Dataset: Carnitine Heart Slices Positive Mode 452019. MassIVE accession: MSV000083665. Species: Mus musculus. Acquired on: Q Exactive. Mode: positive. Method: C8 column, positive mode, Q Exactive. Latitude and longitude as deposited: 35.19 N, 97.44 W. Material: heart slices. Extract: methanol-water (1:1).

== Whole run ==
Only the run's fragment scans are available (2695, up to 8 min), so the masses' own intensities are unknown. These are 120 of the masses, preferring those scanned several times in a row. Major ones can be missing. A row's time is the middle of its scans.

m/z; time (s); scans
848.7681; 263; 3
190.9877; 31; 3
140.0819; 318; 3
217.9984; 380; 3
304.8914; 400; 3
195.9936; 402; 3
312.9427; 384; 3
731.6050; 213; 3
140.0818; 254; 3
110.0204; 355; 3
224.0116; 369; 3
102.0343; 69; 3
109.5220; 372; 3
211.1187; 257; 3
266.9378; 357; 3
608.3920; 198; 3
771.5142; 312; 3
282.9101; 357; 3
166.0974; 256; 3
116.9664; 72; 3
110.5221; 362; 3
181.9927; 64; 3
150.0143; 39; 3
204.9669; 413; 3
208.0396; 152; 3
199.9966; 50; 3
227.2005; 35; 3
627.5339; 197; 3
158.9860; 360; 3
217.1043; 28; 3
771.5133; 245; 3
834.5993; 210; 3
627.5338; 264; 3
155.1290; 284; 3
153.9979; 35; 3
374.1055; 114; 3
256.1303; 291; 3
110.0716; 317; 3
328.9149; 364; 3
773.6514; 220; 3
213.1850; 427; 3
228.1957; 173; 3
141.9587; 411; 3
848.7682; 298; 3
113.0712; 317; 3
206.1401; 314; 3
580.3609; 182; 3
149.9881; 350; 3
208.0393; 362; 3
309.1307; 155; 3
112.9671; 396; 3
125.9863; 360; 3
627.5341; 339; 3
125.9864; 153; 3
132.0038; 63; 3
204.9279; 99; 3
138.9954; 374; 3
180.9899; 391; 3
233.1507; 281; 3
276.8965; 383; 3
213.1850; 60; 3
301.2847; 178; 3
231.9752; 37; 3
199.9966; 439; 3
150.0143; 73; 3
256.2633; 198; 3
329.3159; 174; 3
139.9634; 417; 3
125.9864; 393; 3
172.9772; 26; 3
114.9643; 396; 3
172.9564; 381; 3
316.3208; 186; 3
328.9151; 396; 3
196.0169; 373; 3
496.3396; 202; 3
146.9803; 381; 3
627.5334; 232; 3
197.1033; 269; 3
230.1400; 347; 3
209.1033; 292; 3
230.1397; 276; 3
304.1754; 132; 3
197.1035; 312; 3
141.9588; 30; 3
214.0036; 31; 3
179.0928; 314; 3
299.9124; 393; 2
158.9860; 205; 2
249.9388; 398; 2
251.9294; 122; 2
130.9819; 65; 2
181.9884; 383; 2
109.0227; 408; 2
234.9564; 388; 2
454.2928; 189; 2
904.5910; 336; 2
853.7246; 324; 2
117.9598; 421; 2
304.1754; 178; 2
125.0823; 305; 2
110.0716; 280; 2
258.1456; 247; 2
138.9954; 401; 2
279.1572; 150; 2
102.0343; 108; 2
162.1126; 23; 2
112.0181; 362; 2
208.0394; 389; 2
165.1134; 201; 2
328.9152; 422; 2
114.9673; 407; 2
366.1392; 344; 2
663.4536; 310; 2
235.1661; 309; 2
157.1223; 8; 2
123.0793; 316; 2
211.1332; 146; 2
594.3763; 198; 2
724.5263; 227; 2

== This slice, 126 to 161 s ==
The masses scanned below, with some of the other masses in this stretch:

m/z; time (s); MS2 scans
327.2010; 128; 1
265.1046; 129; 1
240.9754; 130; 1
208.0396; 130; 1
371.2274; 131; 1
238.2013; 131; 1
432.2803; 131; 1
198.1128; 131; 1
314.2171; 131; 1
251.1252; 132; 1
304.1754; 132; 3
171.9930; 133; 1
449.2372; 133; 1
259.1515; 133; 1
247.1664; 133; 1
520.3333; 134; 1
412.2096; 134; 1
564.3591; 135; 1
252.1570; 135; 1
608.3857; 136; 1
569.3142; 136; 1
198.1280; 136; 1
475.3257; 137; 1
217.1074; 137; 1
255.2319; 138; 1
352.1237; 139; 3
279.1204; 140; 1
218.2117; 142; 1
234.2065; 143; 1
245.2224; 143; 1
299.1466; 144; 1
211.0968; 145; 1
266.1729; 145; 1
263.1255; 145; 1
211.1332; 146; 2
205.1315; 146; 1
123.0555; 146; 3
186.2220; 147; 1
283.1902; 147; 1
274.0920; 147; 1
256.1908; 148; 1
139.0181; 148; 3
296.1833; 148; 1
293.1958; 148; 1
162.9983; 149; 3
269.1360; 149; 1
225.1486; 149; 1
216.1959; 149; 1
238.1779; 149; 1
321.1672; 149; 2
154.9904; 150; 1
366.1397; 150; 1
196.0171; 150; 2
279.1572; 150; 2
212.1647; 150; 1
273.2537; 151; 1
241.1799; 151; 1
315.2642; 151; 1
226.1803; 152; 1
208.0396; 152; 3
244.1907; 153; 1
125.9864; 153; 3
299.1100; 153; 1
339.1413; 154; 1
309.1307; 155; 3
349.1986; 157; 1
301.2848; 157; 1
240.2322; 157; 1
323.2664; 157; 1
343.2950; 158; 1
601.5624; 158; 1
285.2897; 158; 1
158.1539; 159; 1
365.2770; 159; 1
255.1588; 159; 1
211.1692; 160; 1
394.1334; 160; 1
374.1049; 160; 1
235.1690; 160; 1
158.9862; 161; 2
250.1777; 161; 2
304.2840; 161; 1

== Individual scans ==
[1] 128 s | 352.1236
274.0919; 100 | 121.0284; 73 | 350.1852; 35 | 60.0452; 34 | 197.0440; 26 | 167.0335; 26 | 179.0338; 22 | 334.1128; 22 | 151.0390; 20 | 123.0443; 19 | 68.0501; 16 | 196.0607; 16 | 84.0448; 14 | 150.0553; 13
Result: Likely formula C13H21NO10 ([M+H]+, ion C13H22NO10+). Estimated probability 0.93.
Candidates for C13H21NO10 [M+H]+, with the chance of each:
N-Acetyl-9-O-acetylneuraminic acid, CC(=O)NC1C(O)CC(O)(C(=O)O)OC1C(O)C(O)COC(C)=O: 0.28
CC(=O)NC1C(OC(C)=O)CC(O)(C(=O)O)OC1C(O)C(O)CO: 0.12
7-O-Acetyl-N-acetylneuraminic acid, CC(=O)NC1C(O)CC(O)(C(=O)O)OC1C(OC(C)=O)C(O)CO: 0.07
CC(=O)NC1C(O)CC(OC(C)=O)(C(=O)O)OC1C(O)C(O)CO: 0.04
CC(=O)N(C(C)=O)C1C(O)CC(O)(C(=O)O)OC1C(O)C(O)CO: 0.03
other: 0.46
Peaks:
60.0452 = C2H6NO+
68.0501 = C4H6N+
84.0448 = C4H6NO+
121.0284 = C7H5O2+
123.0443 = C7H7O2+
150.0553 = C8H8NO2+
151.0390 = C8H7O3+
167.0335 = C8H7O4+
179.0338 = C9H7O4+
274.0919 = C11H16NO7+ loss of C2H6O3
334.1128 = C13H20NO9+ loss of H2O

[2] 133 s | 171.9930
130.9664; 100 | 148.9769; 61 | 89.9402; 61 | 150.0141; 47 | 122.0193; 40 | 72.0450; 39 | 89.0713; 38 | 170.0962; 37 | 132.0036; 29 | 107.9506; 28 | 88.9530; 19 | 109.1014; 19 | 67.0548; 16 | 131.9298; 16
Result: Likely inorganic or metal-containing ion. This scan alone may not settle the call. Estimated probability 0.78.

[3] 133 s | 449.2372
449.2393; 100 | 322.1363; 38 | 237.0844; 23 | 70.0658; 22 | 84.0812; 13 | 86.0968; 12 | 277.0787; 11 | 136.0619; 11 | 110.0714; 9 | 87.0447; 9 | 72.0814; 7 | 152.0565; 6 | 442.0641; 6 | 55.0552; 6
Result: Low-mass fragments fit 110.0714 C5H8N3+, 87.0447 C4H7O2+, 86.0968 C5H12N+, 84.0812 C5H10N+, 72.0814 C4H10N+, 70.0658 C4H8N+, 55.0552 C4H7+.

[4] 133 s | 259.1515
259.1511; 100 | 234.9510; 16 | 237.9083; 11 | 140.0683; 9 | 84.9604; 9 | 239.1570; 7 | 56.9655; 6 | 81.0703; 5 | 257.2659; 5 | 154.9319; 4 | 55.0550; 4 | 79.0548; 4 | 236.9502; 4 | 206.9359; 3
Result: Low-mass fragments fit 81.0703 C6H9+, 79.0548 C6H7+, 55.0550 C4H7+.

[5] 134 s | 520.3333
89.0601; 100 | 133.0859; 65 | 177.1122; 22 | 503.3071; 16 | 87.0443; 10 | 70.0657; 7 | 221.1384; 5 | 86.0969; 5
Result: Composition C22H50NO12+; not identified further. Estimated probability 0.98. Likely class: Organooxygen compounds.
Peaks:
87.0443 = C4H7O2+
89.0601 = C4H9O2+
133.0859 = C6H13O3+
177.1122 = C8H17O4+
221.1384 = C10H21O5+
503.3071 = C22H47O12+ loss of NH3

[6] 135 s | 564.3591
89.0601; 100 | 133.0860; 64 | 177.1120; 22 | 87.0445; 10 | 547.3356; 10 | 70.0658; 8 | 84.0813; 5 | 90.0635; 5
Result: Composition C24H54NO13+; not identified further. Estimated probability 1.00.
Peaks:
87.0445 = C4H7O2+
89.0601 = C4H9O2+
133.0860 = C6H13O3+
177.1120 = C8H17O4+
547.3356 = C24H51O13+ loss of NH3

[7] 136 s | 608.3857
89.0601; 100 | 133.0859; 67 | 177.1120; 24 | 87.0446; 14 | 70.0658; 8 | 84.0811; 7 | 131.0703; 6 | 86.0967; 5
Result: Composition C26H58NO14+; not identified further. Estimated probability 0.99.
Peaks:
87.0446 = C4H7O2+
89.0601 = C4H9O2+
131.0703 = C6H11O3+
133.0859 = C6H13O3+
177.1120 = C8H17O4+

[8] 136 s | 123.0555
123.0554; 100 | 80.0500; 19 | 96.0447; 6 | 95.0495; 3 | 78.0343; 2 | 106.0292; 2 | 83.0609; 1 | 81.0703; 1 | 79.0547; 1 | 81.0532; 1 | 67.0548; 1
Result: Formula C6H6N2O, ion [M+H]+. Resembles Nicotinamide (c1(C(N)=O)cccnc1) but not peak for peak; possibly an isomer. Ambiguous: Isonicotinamide (NC(=O)c1ccncc1) fits too.
Peaks:
78.0343 = C5H4N+ loss of CH3NO
80.0500 = C5H6N+ loss of HNCO
96.0447 = C5H6NO+ loss of HCN
106.0292 = C6H4NO+ loss of NH3
123.0554 = C6H7N2O+ (precursor)

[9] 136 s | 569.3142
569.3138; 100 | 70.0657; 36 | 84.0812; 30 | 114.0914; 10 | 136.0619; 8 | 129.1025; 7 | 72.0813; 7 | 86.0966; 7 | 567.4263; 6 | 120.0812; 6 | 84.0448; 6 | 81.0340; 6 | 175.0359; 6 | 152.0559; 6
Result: Low-mass fragments fit 120.0812 C8H10N+, 86.0966 C5H12N+, 84.0812 C5H10N+, 84.0448 C4H6NO+, 81.0340 C5H5O+, 72.0813 C4H10N+, 70.0657 C4H8N+.

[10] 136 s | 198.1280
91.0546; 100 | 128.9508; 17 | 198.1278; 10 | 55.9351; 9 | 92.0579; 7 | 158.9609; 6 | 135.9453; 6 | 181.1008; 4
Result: Composition C14H16N+; not identified further. Estimated probability 1.00. Likely class: Benzene and substituted derivatives.
Peaks:
91.0546 = C7H7+ loss of C7H9N
181.1008 = C14H13+ loss of NH3
198.1278 = C14H16N+ (precursor)

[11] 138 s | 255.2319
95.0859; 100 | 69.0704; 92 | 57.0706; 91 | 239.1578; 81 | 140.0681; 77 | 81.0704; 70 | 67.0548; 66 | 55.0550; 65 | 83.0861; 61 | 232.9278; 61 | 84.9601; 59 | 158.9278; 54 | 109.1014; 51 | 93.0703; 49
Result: Composition C16H31O2+; not identified further. Estimated probability 1.00.
Peaks:
55.0550 = C4H7+
57.0706 = C4H9+ loss of C12H22O2
67.0548 = C5H7+ loss of C11H24O2
69.0704 = C5H9+ loss of C11H22O2
81.0704 = C6H9+ loss of C10H22O2
83.0861 = C6H11+ loss of C10H20O2
93.0703 = C7H9+
95.0859 = C7H11+ loss of C9H20O2
109.1014 = C8H13+ loss of C8H18O2

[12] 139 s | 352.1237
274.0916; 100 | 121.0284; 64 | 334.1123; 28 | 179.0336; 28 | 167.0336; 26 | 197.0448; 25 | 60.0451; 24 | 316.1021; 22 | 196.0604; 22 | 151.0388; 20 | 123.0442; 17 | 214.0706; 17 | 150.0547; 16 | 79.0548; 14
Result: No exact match. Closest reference: Aceneuramic acid, CC(=O)NC(C(O)CC(=O)C(=O)O)C(O)C(O)C(O)CO ([M+H]+ 310.1133), shifted by +42.0106 (+C2H2O). 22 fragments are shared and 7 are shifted. Likely C13H21NO10, observed as [M+H]+. Treat the relationship as a lead only.
Peaks:
60.0451 = C2H6NO+
121.0284 = C7H5O2+
123.0442 = C7H7O2+
150.0547 = C8H8NO2+
151.0388 = C8H7O3+
167.0336 = C8H7O4+
179.0336 = C9H7O4+
214.0706 = C9H12NO5+ loss of C4H10O5
274.0916 = C11H16NO7+ loss of C2H6O3
316.1021 = C13H18NO8+ loss of 2 H2O

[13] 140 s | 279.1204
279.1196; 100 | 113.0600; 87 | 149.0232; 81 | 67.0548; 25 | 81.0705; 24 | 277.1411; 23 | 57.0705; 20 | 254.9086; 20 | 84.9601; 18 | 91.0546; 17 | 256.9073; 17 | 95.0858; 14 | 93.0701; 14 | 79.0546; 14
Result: Composition C13H20NaO5+; not identified further. Another ion of the same compound would help confirm this. Estimated probability 0.98.
Peaks:
57.0705 = C4H9+
67.0548 = C5H7+
79.0546 = C6H7+
81.0705 = C6H9+ loss of C7H11NaO5
91.0546 = C7H7+ loss of C6H13NaO5
93.0701 = C7H9+ loss of C6H11NaO5
95.0858 = C7H11+ loss of C6H9NaO5
113.0600 = C6H9O2+ loss of C7H11NaO3
149.0232 = C8H5O3+
279.1196 = C13H20NaO5+ (precursor)

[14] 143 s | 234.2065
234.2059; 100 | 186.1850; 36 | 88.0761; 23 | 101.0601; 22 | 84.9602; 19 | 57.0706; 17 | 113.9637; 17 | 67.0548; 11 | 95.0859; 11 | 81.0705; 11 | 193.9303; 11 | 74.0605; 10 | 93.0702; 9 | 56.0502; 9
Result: Composition C12H28NO3+; not identified further. Another ion of the same compound would help confirm this. Estimated probability 0.95.
Peaks:
56.0502 = C3H6N+
57.0706 = C4H9+ loss of C8H19NO3
67.0548 = C5H7+
74.0605 = C3H8NO+ loss of C9H20O2
81.0705 = C6H9+
88.0761 = C4H10NO+ loss of C8H18O2
93.0702 = C7H9+
95.0859 = C7H11+
101.0601 = C5H9O2+
186.1850 = C11H24NO+ loss of CH4O2
234.2059 = C12H28NO3+ (precursor)

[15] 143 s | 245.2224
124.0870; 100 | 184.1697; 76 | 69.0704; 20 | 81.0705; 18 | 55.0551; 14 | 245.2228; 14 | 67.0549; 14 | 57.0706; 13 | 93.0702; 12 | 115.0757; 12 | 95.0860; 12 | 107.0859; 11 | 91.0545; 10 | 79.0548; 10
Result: Ion formula probably C13H29N2O2+. Another ion of the same compound would help confirm this. Estimated probability 0.72.
Peaks:
55.0551 = C4H7+ loss of C9H22N2O2
57.0706 = C4H9+ loss of C9H20N2O2
67.0549 = C5H7+
69.0704 = C5H9+ loss of C8H20N2O2
79.0548 = C6H7+
81.0705 = C6H9+
91.0545 = C7H7+
93.0702 = C7H9+
95.0860 = C7H11+
107.0859 = C8H11+
115.0757 = C6H11O2+ loss of C7H18N2
184.1697 = C11H22NO+ loss of C2H7NO
245.2228 = C13H29N2O2+ (precursor)

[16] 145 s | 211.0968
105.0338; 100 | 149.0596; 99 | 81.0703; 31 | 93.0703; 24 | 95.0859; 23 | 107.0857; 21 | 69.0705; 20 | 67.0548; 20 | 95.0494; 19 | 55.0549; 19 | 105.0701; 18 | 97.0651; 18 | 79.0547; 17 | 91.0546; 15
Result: Likely formula C11H14O4 ([M+H]+, ion C11H15O4+). Estimated probability 0.99. Likely class: Benzene and substituted derivatives.
Candidates for C11H14O4 [M+H]+, with the chance of each:
2-(2-Hydroxyethoxy)ethyl benzoate, O=C(OCCOCCO)c1ccccc1: 0.28
other: 0.72
Peaks:
55.0549 = C4H7+ loss of C7H8O4
67.0548 = C5H7+ loss of C6H8O4
69.0705 = C5H9+ loss of C6H6O4
79.0547 = C6H7+ loss of C5H8O4
81.0703 = C6H9+ loss of C5H6O4
91.0546 = C7H7+ loss of C4H8O4
93.0703 = C7H9+ loss of C4H6O4
95.0494 = C6H7O+ loss of C5H8O3
95.0859 = C7H11+ loss of C4H4O4
97.0651 = C6H9O+ loss of C5H6O3
105.0338 = C7H5O+ loss of C4H10O3
105.0701 = C8H9+ loss of C3H6O4
107.0857 = C8H11+ loss of C3H4O4
149.0596 = C9H9O2+ loss of C2H6O2

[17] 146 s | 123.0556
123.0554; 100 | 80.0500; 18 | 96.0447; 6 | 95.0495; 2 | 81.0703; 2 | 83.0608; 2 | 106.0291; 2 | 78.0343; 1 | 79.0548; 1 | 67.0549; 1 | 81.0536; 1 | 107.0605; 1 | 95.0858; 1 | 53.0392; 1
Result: Formula C6H6N2O, ion [M+H]+. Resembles Nicotinamide (NC(=O)c1cccnc1) but not peak for peak; possibly an isomer. The isomer Isonicotinamide (NC(=O)c1ccncc1) fits about as well.
Peaks:
53.0392 = C4H5+ loss of C2H2N2O
78.0343 = C5H4N+ loss of CH3NO
80.0500 = C5H6N+ loss of HNCO
96.0447 = C5H6NO+ loss of HCN
106.0291 = C6H4NO+ loss of NH3
123.0554 = C6H7N2O+ (precursor)

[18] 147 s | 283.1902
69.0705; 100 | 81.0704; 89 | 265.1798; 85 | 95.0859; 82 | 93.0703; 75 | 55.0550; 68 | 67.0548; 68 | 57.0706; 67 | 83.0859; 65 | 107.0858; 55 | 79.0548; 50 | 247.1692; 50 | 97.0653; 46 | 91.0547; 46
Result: Composition C16H27O4+; not identified further. Estimated probability 0.99.
Peaks:
55.0550 = C4H7+
57.0706 = C4H9+
67.0548 = C5H7+
69.0705 = C5H9+
79.0548 = C6H7+
81.0704 = C6H9+
83.0859 = C6H11+
91.0547 = C7H7+ loss of C9H20O4
93.0703 = C7H9+ loss of C9H18O4
95.0859 = C7H11+ loss of C9H16O4
97.0653 = C6H9O+ loss of C10H18O3
107.0858 = C8H11+ loss of C8H16O4
247.1692 = C16H23O2+ loss of 2 H2O
265.1798 = C16H25O3+ loss of H2O

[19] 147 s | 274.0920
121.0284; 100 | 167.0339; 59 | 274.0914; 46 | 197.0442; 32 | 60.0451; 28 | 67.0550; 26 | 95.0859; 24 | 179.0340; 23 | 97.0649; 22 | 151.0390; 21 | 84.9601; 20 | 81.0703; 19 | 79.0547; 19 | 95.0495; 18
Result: Composition C11H16NO7+; not identified further. Estimated probability 1.00.
Peaks:
60.0451 = C2H6NO+
67.0550 = C5H7+
79.0547 = C6H7+ loss of C5H9NO7
81.0703 = C6H9+ loss of C5H7NO7
95.0495 = C6H7O+ loss of C5H9NO6
95.0859 = C7H11+ loss of C4H5NO7
97.0649 = C6H9O+ loss of C5H7NO6
121.0284 = C7H5O2+ loss of C4H11NO5
151.0390 = C8H7O3+ loss of C3H9NO4
167.0339 = C8H7O4+ loss of C3H9NO3
179.0340 = C9H7O4+
197.0442 = C9H9O5+ loss of C2H7NO2
274.0914 = C11H16NO7+ (precursor)

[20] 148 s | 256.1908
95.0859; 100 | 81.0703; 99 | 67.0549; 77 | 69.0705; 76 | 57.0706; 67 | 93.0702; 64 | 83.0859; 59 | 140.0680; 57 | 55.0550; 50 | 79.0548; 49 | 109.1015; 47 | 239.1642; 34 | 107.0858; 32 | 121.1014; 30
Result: Composition C14H26NO3+; not identified further. Estimated probability 0.99.
Peaks:
55.0550 = C4H7+
57.0706 = C4H9+ loss of C10H17NO3
67.0549 = C5H7+ loss of C9H19NO3
69.0705 = C5H9+ loss of C9H17NO3
79.0548 = C6H7+ loss of C8H19NO3
81.0703 = C6H9+ loss of C8H17NO3
83.0859 = C6H11+ loss of C8H15NO3
93.0702 = C7H9+ loss of C7H17NO3
95.0859 = C7H11+ loss of C7H15NO3
107.0858 = C8H11+ loss of C6H15NO3
109.1015 = C8H13+ loss of C6H13NO3
121.1014 = C9H13+ loss of C5H13NO3
239.1642 = C14H23O3+ loss of NH3

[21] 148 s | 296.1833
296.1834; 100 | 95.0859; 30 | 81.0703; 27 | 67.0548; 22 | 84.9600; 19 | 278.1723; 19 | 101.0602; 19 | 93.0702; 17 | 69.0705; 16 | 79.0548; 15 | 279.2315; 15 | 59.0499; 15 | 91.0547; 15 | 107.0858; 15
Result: Composition C14H27NNaO4+; not identified further. Another ion of the same compound would help confirm this. Estimated probability 0.94.
Peaks:
59.0499 = C3H7O+
67.0548 = C5H7+
69.0705 = C5H9+
79.0548 = C6H7+
81.0703 = C6H9+
91.0547 = C7H7+
93.0702 = C7H9+
95.0859 = C7H11+
101.0602 = C5H9O2+ loss of C9H18NNaO2
107.0858 = C8H11+
278.1723 = C14H25NNaO3+ loss of H2O
296.1834 = C14H27NNaO4+ (precursor)

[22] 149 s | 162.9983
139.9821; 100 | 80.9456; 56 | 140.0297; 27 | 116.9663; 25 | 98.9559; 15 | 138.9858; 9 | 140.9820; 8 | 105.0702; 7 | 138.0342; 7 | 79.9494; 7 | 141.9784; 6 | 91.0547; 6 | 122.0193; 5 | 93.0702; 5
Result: Likely inorganic or metal-containing ion. This scan alone may not settle the call. Estimated probability 0.78.

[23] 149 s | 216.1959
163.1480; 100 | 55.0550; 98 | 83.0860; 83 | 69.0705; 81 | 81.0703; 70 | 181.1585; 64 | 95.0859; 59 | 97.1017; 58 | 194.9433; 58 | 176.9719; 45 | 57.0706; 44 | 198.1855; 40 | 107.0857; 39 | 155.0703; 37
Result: Composition C12H26NO2+; not identified further. Estimated probability 1.00.
Peaks:
55.0550 = C4H7+ loss of C8H19NO2
57.0706 = C4H9+ loss of C8H17NO2
69.0705 = C5H9+ loss of C7H17NO2
81.0703 = C6H9+
83.0860 = C6H11+ loss of C6H15NO2
95.0859 = C7H11+
97.1017 = C7H13+ loss of C5H13NO2
107.0857 = C8H11+
163.1480 = C12H19+ loss of 2 H2O + NH3
181.1585 = C12H21O+ loss of H2O + NH3
198.1855 = C12H24NO+ loss of H2O

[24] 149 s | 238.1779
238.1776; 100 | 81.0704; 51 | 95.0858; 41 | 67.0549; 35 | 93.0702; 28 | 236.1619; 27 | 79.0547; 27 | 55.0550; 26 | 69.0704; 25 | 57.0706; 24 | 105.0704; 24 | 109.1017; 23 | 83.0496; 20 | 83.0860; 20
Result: Composition C12H25NNaO2+; not identified further. Another ion of the same compound would help confirm this. Estimated probability 0.98.
Peaks:
55.0550 = C4H7+ loss of C8H18NNaO2
57.0706 = C4H9+ loss of C8H16NNaO2
67.0549 = C5H7+
69.0704 = C5H9+ loss of C7H16NNaO2
79.0547 = C6H7+
81.0704 = C6H9+
83.0496 = C5H7O+
83.0860 = C6H11+ loss of C6H14NNaO2
93.0702 = C7H9+
95.0858 = C7H11+
105.0704 = C8H9+
109.1017 = C8H13+
238.1776 = C12H25NNaO2+ (precursor)

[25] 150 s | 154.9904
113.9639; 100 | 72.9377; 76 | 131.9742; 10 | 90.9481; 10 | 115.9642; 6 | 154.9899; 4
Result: Likely inorganic or metal-containing ion. Estimated probability 0.80.

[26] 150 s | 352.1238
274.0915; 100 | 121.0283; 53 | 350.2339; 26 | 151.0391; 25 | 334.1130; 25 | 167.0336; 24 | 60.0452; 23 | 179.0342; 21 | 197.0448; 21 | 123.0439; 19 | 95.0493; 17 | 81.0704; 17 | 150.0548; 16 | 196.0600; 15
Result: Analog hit: Aceneuramic acid | CC(=O)NC(C(O)CC(=O)C(=O)O)C(O)C(O)C(O)CO | [M+H]+ | delta +42.0106 | +C2H2O. (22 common, 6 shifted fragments) That gives C13H21NO10 ([M+H]+). The formula is firmer than the structure.
Peaks:
60.0452 = C2H6NO+
95.0493 = C6H7O+
121.0283 = C7H5O2+
123.0439 = C7H7O2+
150.0548 = C8H8NO2+
151.0391 = C8H7O3+
167.0336 = C8H7O4+
179.0342 = C9H7O4+
334.1130 = C13H20NO9+ loss of H2O

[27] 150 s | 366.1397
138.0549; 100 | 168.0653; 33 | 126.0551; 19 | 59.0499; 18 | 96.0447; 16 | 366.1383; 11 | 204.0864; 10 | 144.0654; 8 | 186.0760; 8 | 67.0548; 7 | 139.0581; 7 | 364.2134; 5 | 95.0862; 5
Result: Gal.beta.1-4GlcNAc, CC(=O)NC1C(O)OC(CO)C(OC2OC(CO)C(O)C(O)C2O)C1O or a close isomer (C14H25NO11, [M+H-H2O]+). Estimated probability 0.92. Likely class: Organooxygen compounds.
Candidates for C14H25NO11 [M+H-H2O]+, with the chance of each:
Gal.beta.1-4GlcNAc, CC(=O)NC1C(O)OC(CO)C(OC2OC(CO)C(O)C(O)C2O)C1O: 0.32
Glycan Lacto-N-biose, CC(=O)NC1C(O)OC(CO)C(O)C1OC1OC(CO)C(O)C(O)C1O: 0.06
other: 0.62
Peaks:
59.0499 = C3H7O+
67.0548 = C5H7+
95.0862 = C7H11+
96.0447 = C5H6NO+
126.0551 = C6H8NO2+
138.0549 = C7H8NO2+
144.0654 = C6H10NO3+
168.0653 = C8H10NO3+ loss of C6H14O7
186.0760 = C8H12NO4+ loss of C6H12O6
204.0864 = C8H14NO5+ loss of C6H10O5
366.1383 = C14H24NO10+ (precursor)

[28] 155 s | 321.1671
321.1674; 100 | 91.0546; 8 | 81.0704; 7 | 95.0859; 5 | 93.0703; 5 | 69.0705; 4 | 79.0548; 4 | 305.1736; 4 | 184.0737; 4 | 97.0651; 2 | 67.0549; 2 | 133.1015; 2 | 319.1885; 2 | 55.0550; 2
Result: Low-mass fragments fit 133.1015 C10H13+, 97.0651 C6H9O+, 95.0859 C7H11+, 93.0703 C7H9+, 91.0546 C7H7+, 81.0704 C6H9+, 79.0548 C6H7+, 69.0705 C5H9+, 67.0549 C5H7+, 55.0550 C4H7+.

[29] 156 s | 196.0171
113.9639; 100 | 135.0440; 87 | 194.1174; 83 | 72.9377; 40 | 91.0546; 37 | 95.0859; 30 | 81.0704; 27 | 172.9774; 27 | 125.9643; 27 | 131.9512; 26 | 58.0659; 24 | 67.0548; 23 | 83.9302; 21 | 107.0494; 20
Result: Low-mass fragments fit 107.0494 C7H7O+, 91.0546 C7H7+.

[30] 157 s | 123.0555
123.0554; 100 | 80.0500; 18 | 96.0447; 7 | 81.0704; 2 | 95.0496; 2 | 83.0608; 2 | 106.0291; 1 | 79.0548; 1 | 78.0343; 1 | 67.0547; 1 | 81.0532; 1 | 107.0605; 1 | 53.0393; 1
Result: [M+H]+ of C6H6N2O. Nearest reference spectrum Nicotinamide, NC(=O)c1cccnc1; the fit is partial, so an isomer is as likely. Could also be Isonicotinamide (NC(=O)c1ccncc1).
Peaks:
53.0393 = C4H5+ loss of C2H2N2O
78.0343 = C5H4N+ loss of CH3NO
80.0500 = C5H6N+ loss of HNCO
96.0447 = C5H6NO+ loss of HCN
106.0291 = C6H4NO+ loss of NH3
123.0554 = C6H7N2O+ (precursor)

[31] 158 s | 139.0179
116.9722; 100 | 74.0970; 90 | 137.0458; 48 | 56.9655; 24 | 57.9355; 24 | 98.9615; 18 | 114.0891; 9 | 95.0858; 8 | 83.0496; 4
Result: Likely inorganic or metal-containing ion. This scan alone may not settle the call. Estimated probability 0.78.

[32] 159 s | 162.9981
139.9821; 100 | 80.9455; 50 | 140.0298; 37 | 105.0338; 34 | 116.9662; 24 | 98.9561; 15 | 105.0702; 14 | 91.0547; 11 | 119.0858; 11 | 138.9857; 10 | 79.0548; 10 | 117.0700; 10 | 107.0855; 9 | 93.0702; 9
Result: Likely inorganic or metal-containing ion. This scan alone may not settle the call. Estimated probability 0.78.

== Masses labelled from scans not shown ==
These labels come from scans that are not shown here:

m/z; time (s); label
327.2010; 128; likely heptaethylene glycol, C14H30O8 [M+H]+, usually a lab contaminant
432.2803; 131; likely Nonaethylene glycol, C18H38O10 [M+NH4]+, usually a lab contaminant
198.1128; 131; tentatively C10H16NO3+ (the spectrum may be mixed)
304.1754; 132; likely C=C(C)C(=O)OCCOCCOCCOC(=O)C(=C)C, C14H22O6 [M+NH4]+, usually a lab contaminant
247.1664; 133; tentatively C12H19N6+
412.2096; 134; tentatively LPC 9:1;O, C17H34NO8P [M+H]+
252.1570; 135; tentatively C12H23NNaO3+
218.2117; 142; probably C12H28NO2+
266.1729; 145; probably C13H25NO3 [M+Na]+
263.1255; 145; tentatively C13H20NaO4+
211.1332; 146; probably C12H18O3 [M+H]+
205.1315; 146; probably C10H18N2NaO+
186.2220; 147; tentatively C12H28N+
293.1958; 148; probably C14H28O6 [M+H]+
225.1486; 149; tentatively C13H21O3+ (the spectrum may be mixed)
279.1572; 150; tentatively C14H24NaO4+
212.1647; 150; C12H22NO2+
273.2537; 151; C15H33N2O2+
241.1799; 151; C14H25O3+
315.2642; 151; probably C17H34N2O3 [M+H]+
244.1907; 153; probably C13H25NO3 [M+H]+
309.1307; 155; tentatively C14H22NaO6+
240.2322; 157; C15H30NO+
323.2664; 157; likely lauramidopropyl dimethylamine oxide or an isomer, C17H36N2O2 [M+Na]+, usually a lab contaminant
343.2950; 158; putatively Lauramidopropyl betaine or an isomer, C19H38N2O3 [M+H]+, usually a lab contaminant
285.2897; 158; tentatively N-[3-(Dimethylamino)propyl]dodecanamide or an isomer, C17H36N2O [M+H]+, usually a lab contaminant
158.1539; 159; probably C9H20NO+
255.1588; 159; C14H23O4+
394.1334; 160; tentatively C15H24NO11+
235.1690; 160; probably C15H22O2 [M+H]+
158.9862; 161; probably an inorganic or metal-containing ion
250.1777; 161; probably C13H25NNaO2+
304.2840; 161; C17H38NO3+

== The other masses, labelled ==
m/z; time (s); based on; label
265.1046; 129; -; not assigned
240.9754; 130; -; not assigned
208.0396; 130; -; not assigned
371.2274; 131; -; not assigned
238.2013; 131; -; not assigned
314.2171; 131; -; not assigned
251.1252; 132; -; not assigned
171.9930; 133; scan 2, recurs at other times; probably an inorganic or metal-containing ion (perhaps background, or a peak's tail)
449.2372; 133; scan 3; not assigned
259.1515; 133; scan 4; not assigned
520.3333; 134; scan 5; C22H50NO12+
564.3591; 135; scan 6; C24H54NO13+
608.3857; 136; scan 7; C26H58NO14+
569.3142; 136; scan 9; not assigned
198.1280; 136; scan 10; C14H16N+
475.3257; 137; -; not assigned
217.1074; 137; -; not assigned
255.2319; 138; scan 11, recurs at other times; C16H31O2+ (perhaps background, or a peak's tail)
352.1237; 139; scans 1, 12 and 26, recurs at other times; probably C13H21NO10 [M+H]+ (perhaps background, or a peak's tail)
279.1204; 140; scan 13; probably C13H20NaO5+
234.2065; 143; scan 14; probably C12H28NO3+
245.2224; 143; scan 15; tentatively C13H29N2O2+
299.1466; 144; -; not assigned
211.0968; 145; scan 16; probably C11H14O4 [M+H]+
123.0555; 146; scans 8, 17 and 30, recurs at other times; tentatively Nicotinamide or an isomer, C6H6N2O [M+H]+ (perhaps background, or a peak's tail)
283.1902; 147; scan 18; C16H27O4+
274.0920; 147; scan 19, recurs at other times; C11H16NO7+ (perhaps background, or a peak's tail)
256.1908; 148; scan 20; C14H26NO3+
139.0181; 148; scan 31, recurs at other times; probably an inorganic or metal-containing ion (perhaps background, or a peak's tail)
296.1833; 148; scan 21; probably C14H27NNaO4+
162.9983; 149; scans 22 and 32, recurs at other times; probably an inorganic or metal-containing ion (perhaps background, or a peak's tail)
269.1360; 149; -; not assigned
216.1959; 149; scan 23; C12H26NO2+
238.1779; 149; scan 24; probably C12H25NNaO2+
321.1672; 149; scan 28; not assigned
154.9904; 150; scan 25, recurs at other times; probably an inorganic or metal-containing ion (perhaps background, or a peak's tail)
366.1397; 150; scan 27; Gal.beta.1-4GlcNAc or an isomer, C14H25NO11 [M+H-H2O]+
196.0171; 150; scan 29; not assigned
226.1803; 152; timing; probably [M+H-H2O]+ of the molecule that gives 244.1907 (C13H25NO3)
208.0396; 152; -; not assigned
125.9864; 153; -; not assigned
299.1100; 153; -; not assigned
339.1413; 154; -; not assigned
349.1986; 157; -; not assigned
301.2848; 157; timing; probably [M+H]+ of the molecule that gives 323.2664 (likely lauramidopropyl dimethylamine oxide or an isomer), usually a lab contaminant
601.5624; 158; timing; probably [2M+H]+ of the molecule that gives 323.2664 (likely lauramidopropyl dimethylamine oxide or an isomer), usually a lab contaminant
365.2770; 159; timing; probably [M+Na]+ of the molecule that gives 343.2950 (putatively Lauramidopropyl betaine or an isomer), usually a lab contaminant
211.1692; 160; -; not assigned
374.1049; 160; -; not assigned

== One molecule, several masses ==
- At 153 s, 2 masses probably come from one molecule, C13H25NO3: 244.1907 [M+H]+ and 226.1803 [M+H-H2O]+.
- At 157 s, 3 masses probably come from one molecule, likely lauramidopropyl dimethylamine oxide or an isomer (C17H36N2O2), usually a lab contaminant: 323.2664 [M+Na]+, 301.2848 [M+H]+ and 601.5624 [2M+H]+.
- At 158 s, 2 masses probably come from one molecule, putatively Lauramidopropyl betaine or an isomer (C19H38N2O3), usually a lab contaminant: 343.2950 [M+H]+ and 365.2770 [M+Na]+.